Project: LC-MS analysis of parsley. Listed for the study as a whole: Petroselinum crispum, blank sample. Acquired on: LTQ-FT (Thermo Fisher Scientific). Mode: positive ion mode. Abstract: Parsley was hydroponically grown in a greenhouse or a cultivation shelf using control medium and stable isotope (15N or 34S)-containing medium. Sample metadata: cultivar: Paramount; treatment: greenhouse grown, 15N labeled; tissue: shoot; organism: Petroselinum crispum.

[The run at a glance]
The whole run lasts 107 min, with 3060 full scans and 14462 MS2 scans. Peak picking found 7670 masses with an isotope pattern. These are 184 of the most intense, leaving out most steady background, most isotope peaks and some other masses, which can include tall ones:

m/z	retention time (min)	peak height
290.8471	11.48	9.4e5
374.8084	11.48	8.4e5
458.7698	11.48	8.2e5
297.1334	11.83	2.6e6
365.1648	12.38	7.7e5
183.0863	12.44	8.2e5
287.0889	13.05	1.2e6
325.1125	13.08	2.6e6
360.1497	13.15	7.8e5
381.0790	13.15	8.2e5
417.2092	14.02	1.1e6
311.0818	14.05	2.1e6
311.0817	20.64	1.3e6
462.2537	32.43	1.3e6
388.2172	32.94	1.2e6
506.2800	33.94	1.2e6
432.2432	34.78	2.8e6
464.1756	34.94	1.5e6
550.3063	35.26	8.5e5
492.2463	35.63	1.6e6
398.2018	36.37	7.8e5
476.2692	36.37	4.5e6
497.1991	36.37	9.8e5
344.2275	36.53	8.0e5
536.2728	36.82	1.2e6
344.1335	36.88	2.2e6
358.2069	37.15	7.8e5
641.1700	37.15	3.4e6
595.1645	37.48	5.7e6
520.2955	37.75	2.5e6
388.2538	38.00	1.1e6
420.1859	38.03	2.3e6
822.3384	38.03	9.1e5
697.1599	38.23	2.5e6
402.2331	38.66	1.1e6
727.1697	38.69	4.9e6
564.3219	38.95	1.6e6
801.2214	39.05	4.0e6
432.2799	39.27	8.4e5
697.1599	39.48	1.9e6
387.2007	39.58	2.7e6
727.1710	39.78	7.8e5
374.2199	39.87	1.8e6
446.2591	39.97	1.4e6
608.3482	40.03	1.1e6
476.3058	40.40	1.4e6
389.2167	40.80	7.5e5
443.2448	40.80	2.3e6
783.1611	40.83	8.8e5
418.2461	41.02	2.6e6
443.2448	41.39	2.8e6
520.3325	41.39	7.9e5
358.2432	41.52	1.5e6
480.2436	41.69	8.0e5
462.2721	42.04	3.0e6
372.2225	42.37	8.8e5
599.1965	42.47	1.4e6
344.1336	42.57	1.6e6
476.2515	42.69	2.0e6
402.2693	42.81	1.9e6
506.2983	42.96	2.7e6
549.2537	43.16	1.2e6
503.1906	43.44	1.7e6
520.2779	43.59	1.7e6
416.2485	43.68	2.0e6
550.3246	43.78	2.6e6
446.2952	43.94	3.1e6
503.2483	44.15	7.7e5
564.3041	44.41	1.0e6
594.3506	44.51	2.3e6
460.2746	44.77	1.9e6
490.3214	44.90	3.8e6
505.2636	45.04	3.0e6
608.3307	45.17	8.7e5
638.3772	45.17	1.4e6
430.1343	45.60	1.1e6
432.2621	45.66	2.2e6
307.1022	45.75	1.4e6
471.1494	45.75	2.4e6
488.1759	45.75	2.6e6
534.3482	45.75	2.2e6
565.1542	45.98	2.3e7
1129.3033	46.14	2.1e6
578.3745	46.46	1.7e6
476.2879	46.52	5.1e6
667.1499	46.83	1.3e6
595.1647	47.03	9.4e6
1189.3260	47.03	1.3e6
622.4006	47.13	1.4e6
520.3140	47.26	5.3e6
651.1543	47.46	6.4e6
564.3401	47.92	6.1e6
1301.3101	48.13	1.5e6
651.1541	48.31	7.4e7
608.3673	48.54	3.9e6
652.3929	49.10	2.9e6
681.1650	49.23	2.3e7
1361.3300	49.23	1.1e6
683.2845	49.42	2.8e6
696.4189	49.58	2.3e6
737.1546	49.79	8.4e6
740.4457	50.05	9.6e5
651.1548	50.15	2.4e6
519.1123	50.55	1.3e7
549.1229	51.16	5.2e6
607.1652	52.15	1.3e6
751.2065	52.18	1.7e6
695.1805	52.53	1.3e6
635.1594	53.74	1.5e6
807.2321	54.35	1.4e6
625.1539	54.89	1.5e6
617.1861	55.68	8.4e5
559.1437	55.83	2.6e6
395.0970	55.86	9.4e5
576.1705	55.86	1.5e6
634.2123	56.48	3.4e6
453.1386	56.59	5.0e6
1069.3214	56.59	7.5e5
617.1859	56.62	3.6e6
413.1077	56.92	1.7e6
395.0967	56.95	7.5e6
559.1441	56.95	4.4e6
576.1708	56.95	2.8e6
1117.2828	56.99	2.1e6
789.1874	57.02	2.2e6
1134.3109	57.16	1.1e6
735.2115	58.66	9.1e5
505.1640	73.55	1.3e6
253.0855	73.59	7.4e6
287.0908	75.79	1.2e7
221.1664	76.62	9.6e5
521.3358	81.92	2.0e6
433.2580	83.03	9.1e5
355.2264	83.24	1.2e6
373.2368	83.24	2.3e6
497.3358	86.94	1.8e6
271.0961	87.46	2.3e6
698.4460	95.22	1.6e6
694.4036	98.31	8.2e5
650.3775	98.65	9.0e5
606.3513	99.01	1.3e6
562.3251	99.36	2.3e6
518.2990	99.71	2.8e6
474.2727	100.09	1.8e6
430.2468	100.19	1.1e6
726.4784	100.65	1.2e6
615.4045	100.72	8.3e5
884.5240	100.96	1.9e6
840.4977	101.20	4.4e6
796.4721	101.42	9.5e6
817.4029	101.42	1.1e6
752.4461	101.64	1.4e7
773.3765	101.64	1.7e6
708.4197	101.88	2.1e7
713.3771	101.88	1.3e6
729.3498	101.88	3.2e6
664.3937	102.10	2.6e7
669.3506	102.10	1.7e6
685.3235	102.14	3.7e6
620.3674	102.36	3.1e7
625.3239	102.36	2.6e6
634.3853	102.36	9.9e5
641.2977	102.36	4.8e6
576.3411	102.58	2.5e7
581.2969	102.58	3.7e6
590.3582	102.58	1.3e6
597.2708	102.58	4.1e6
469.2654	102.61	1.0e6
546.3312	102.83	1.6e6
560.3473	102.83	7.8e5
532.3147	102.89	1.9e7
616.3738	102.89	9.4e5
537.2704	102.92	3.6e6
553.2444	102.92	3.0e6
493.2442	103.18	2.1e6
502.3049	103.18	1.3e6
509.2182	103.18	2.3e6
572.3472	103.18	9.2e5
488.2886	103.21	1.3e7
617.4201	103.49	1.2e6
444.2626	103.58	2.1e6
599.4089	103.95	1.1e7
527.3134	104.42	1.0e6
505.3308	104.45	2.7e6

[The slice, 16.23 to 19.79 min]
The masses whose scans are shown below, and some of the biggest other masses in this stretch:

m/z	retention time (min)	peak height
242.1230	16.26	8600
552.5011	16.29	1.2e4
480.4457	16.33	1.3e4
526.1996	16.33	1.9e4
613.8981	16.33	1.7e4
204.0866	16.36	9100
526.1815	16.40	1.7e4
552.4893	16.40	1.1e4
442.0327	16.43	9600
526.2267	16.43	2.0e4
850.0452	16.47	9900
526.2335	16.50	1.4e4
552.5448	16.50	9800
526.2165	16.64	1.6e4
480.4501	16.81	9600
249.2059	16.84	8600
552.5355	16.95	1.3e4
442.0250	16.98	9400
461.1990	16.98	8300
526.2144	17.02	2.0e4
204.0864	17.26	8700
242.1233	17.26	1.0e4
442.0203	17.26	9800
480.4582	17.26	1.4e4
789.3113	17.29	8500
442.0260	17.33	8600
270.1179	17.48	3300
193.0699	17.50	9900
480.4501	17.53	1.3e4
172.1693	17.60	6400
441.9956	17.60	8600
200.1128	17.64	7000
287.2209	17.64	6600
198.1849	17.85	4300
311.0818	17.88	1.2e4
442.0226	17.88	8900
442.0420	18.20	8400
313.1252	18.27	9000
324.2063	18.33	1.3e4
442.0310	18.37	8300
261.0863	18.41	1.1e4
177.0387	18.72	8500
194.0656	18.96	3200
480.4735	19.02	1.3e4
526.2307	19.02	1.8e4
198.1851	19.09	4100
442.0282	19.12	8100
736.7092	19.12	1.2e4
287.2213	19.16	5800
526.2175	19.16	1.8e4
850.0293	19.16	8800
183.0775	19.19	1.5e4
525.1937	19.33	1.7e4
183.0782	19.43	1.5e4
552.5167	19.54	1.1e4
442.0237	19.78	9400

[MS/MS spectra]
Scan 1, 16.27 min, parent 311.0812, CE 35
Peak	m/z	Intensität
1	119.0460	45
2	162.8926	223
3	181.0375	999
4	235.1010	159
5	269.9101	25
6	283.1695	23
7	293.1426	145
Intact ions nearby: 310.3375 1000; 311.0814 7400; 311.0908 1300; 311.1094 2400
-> Tentative formulas, best first: C12H15N4O4S+, score 0.08. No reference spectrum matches.

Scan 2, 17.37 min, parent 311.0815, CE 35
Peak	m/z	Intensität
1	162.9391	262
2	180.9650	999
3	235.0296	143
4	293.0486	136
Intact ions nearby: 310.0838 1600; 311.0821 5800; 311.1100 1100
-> Best ion formula, uncertain: C12H15N4O4S+. A better scan would help confirm this. Some main peaks are unassigned, so the spectrum may be mixed.

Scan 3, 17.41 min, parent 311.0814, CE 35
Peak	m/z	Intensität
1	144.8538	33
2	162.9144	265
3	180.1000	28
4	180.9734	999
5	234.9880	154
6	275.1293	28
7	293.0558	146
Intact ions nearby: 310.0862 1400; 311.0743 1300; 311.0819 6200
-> Best ion formula, uncertain: C12H15N4O4S+. A better scan would help confirm this.

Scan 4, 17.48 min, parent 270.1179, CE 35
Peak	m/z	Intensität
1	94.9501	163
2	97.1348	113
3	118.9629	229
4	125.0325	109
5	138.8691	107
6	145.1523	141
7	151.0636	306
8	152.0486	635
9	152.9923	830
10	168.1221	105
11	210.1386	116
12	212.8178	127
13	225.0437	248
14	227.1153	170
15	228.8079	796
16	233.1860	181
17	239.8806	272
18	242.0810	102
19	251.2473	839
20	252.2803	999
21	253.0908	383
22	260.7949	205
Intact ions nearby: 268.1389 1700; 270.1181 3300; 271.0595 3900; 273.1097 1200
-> Mass differences fit NH3 to 253.0908. Formula: undetermined. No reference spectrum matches.

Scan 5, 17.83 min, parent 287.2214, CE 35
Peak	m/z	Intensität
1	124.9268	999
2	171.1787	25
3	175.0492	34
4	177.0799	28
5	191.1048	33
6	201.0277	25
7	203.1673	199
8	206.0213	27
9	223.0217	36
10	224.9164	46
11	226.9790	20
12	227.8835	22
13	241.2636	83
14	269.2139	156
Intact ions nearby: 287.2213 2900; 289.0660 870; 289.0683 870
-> Best ion formula, uncertain: C16H31O4+. Some main peaks are unassigned, so the spectrum may be mixed.

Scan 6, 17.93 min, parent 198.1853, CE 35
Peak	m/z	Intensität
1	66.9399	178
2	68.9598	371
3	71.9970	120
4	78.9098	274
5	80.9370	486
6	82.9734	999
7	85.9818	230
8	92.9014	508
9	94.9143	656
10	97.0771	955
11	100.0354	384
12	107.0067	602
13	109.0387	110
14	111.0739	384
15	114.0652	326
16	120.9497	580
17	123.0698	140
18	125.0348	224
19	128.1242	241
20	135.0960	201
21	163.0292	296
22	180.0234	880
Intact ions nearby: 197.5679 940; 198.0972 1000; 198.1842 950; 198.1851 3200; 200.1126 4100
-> Best ion formula, uncertain: C12H24NO+. Some main peaks are unassigned, so the spectrum may be mixed.

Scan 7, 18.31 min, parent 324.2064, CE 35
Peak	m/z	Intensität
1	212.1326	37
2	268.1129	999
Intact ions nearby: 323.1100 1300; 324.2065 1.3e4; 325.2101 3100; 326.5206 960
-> Best ion formula, uncertain: C20H26N3O+. A better scan would help confirm this. Some main peaks are unassigned, so the spectrum may be mixed.

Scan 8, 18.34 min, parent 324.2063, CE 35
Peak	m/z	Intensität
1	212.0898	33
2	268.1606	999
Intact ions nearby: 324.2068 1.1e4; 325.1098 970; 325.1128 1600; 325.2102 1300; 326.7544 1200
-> Best ion formula, uncertain: C20H26N3O+. A better scan would help confirm this. Some main peaks are unassigned, so the spectrum may be mixed.

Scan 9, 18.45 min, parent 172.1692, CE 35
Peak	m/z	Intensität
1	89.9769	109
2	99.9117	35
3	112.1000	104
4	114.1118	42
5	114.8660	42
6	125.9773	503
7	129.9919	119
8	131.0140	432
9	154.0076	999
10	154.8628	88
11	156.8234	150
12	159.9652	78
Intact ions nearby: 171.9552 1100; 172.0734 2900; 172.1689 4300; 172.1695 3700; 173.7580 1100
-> Best ion formula, uncertain: C10H22NO+. Some main peaks are unassigned, so the spectrum may be mixed. The spectrum may be mixed.

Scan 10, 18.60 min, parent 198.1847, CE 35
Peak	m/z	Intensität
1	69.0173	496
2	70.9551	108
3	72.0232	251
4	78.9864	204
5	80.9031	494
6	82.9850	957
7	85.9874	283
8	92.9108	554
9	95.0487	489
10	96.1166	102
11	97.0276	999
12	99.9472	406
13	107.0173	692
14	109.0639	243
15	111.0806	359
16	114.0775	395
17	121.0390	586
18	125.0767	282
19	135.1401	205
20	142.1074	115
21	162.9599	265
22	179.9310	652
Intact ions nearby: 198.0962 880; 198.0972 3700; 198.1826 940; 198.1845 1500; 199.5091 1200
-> Formula: undetermined. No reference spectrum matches. The spectrum may be mixed.

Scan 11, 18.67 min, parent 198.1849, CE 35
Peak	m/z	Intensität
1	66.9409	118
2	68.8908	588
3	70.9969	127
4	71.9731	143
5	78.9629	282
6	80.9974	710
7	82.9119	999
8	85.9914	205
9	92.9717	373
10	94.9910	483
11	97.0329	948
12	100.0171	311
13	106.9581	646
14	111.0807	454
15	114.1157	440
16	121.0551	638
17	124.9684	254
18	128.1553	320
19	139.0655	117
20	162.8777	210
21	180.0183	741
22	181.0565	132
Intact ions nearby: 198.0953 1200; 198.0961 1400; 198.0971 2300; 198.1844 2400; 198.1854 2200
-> Best ion formula, uncertain: C12H24NO+. Some main peaks are unassigned, so the spectrum may be mixed. The spectrum may be mixed.

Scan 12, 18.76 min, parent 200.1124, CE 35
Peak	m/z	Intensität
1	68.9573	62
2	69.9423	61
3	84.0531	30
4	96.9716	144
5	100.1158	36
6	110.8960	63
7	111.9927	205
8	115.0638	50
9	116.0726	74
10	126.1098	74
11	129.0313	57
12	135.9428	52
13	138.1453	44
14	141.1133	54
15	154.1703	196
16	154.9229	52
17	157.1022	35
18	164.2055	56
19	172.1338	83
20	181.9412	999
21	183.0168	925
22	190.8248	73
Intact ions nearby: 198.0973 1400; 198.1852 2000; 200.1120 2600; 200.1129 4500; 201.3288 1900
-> Formula: undetermined. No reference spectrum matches.

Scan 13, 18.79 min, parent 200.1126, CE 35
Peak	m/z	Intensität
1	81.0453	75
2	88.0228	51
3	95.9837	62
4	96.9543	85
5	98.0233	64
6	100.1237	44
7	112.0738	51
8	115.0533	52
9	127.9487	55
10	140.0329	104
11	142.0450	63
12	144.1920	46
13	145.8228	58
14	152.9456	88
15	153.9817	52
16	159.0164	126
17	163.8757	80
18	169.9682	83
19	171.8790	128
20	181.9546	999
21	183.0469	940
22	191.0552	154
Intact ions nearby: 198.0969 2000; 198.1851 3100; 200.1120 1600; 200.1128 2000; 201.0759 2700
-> Formula: undetermined. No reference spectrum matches.

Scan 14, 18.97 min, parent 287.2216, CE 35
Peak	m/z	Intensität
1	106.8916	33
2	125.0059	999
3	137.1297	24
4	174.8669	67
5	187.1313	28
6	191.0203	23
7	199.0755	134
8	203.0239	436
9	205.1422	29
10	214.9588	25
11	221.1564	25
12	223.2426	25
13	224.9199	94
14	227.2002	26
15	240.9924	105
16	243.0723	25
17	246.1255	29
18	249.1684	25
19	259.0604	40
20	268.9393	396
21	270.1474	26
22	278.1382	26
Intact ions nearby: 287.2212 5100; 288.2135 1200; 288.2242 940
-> Best ion formula, uncertain: C16H31O4+. Some main peaks are unassigned, so the spectrum may be mixed.

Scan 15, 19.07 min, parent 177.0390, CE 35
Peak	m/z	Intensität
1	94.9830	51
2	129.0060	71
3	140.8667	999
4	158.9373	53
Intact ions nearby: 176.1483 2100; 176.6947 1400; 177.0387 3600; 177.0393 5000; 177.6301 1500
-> Best ion formula, uncertain: C6H9O6+. This ion alone may not settle the call. Some main peaks are unassigned, so the spectrum may be mixed. The spectrum may be mixed.

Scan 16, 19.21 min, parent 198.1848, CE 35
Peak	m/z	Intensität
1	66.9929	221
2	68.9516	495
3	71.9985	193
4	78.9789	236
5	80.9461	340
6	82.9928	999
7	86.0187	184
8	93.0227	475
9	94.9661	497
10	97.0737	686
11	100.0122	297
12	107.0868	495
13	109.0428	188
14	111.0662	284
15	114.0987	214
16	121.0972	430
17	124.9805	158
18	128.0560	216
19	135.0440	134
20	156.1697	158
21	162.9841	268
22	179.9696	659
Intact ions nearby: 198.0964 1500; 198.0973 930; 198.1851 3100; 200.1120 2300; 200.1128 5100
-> Formula: undetermined. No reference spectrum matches.

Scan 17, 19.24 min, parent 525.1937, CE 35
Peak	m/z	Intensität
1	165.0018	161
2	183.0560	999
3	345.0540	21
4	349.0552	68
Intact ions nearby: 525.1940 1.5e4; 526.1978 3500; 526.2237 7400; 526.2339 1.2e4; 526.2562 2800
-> Tentative formulas, best first: C28H28F3N4OS+, score 0.18. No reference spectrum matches.

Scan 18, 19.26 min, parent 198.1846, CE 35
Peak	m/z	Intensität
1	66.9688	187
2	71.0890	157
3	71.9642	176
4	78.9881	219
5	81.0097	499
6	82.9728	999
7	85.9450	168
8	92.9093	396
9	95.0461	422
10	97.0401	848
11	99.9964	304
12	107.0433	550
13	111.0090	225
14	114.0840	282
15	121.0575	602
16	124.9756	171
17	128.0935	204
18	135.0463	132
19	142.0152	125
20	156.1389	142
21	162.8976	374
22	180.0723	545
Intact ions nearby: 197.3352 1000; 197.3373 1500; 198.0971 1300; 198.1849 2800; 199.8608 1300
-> Mass differences fit C3H6 to 156.1389. Formula: undetermined. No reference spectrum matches.

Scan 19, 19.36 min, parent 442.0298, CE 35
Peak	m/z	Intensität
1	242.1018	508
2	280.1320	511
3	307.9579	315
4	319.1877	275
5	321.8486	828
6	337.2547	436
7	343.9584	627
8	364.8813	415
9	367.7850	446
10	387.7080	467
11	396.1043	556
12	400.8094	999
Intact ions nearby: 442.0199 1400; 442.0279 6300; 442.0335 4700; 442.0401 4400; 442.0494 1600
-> Reads as inorganic or metal-containing ion. The spectrum may be mixed.

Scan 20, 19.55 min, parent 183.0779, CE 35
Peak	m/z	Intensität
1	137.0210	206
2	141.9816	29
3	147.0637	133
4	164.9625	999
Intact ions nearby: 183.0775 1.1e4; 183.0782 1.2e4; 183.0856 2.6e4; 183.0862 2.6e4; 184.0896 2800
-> Best ion formula, uncertain: C6H16O4P+. Some main peaks are unassigned, so the spectrum may be mixed. The spectrum may be mixed.

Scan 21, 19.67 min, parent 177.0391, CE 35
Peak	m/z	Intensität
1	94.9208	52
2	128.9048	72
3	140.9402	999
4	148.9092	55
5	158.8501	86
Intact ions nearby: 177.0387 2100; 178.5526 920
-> Best ion formula, uncertain: C6H9O6+. Some main peaks are unassigned, so the spectrum may be mixed.

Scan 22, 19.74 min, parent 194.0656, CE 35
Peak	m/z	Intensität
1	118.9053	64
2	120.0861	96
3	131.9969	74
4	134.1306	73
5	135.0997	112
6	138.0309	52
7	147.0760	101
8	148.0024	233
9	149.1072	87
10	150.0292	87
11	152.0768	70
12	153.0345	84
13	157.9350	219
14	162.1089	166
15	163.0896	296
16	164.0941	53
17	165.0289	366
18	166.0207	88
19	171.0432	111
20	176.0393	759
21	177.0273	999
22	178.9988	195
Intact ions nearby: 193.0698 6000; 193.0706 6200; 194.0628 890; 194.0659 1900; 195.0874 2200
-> Formula: undetermined. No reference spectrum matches.

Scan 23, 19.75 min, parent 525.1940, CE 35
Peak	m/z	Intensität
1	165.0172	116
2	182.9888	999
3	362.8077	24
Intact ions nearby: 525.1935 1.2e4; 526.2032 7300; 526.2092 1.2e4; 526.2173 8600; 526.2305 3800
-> Formula: undetermined. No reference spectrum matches.

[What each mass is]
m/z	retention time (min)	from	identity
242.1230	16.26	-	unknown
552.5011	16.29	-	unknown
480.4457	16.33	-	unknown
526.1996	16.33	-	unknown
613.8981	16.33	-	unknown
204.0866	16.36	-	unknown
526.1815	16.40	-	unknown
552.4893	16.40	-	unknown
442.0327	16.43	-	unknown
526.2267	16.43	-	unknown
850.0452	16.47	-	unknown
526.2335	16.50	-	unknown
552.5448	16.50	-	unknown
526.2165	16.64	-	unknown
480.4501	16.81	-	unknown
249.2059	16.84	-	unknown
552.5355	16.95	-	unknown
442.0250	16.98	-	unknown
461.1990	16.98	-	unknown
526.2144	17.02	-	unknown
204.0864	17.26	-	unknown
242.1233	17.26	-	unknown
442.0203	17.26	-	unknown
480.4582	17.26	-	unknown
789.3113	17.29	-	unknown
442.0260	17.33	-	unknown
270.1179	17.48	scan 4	unknown
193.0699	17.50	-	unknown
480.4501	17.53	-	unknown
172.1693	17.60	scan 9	tentatively C10H22NO+ (the spectrum may be mixed)
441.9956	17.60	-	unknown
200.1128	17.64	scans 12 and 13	unknown
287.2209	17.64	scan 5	tentatively C16H31O4+ (the spectrum may be mixed)
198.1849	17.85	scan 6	tentatively C12H24NO+ (the spectrum may be mixed)
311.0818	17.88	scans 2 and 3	tentatively C12H15N4O4S+ (the spectrum may be mixed)
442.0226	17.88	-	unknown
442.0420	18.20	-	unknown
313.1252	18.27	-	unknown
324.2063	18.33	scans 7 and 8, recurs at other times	tentatively C20H26N3O+ (the spectrum may be mixed) (perhaps background, or a peak's tail)
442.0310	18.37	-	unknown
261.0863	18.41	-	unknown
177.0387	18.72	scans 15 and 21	tentatively C6H9O6+ (the spectrum may be mixed)
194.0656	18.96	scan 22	unknown
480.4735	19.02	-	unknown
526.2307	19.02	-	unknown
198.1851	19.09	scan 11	tentatively C12H24NO+ (the spectrum may be mixed)
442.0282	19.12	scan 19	probably an inorganic or metal-containing ion
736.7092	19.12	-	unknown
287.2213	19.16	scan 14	tentatively C16H31O4+ (the spectrum may be mixed)
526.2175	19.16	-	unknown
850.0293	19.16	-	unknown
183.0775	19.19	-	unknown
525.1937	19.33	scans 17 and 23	unknown
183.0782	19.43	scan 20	tentatively C6H16O4P+ (the spectrum may be mixed)
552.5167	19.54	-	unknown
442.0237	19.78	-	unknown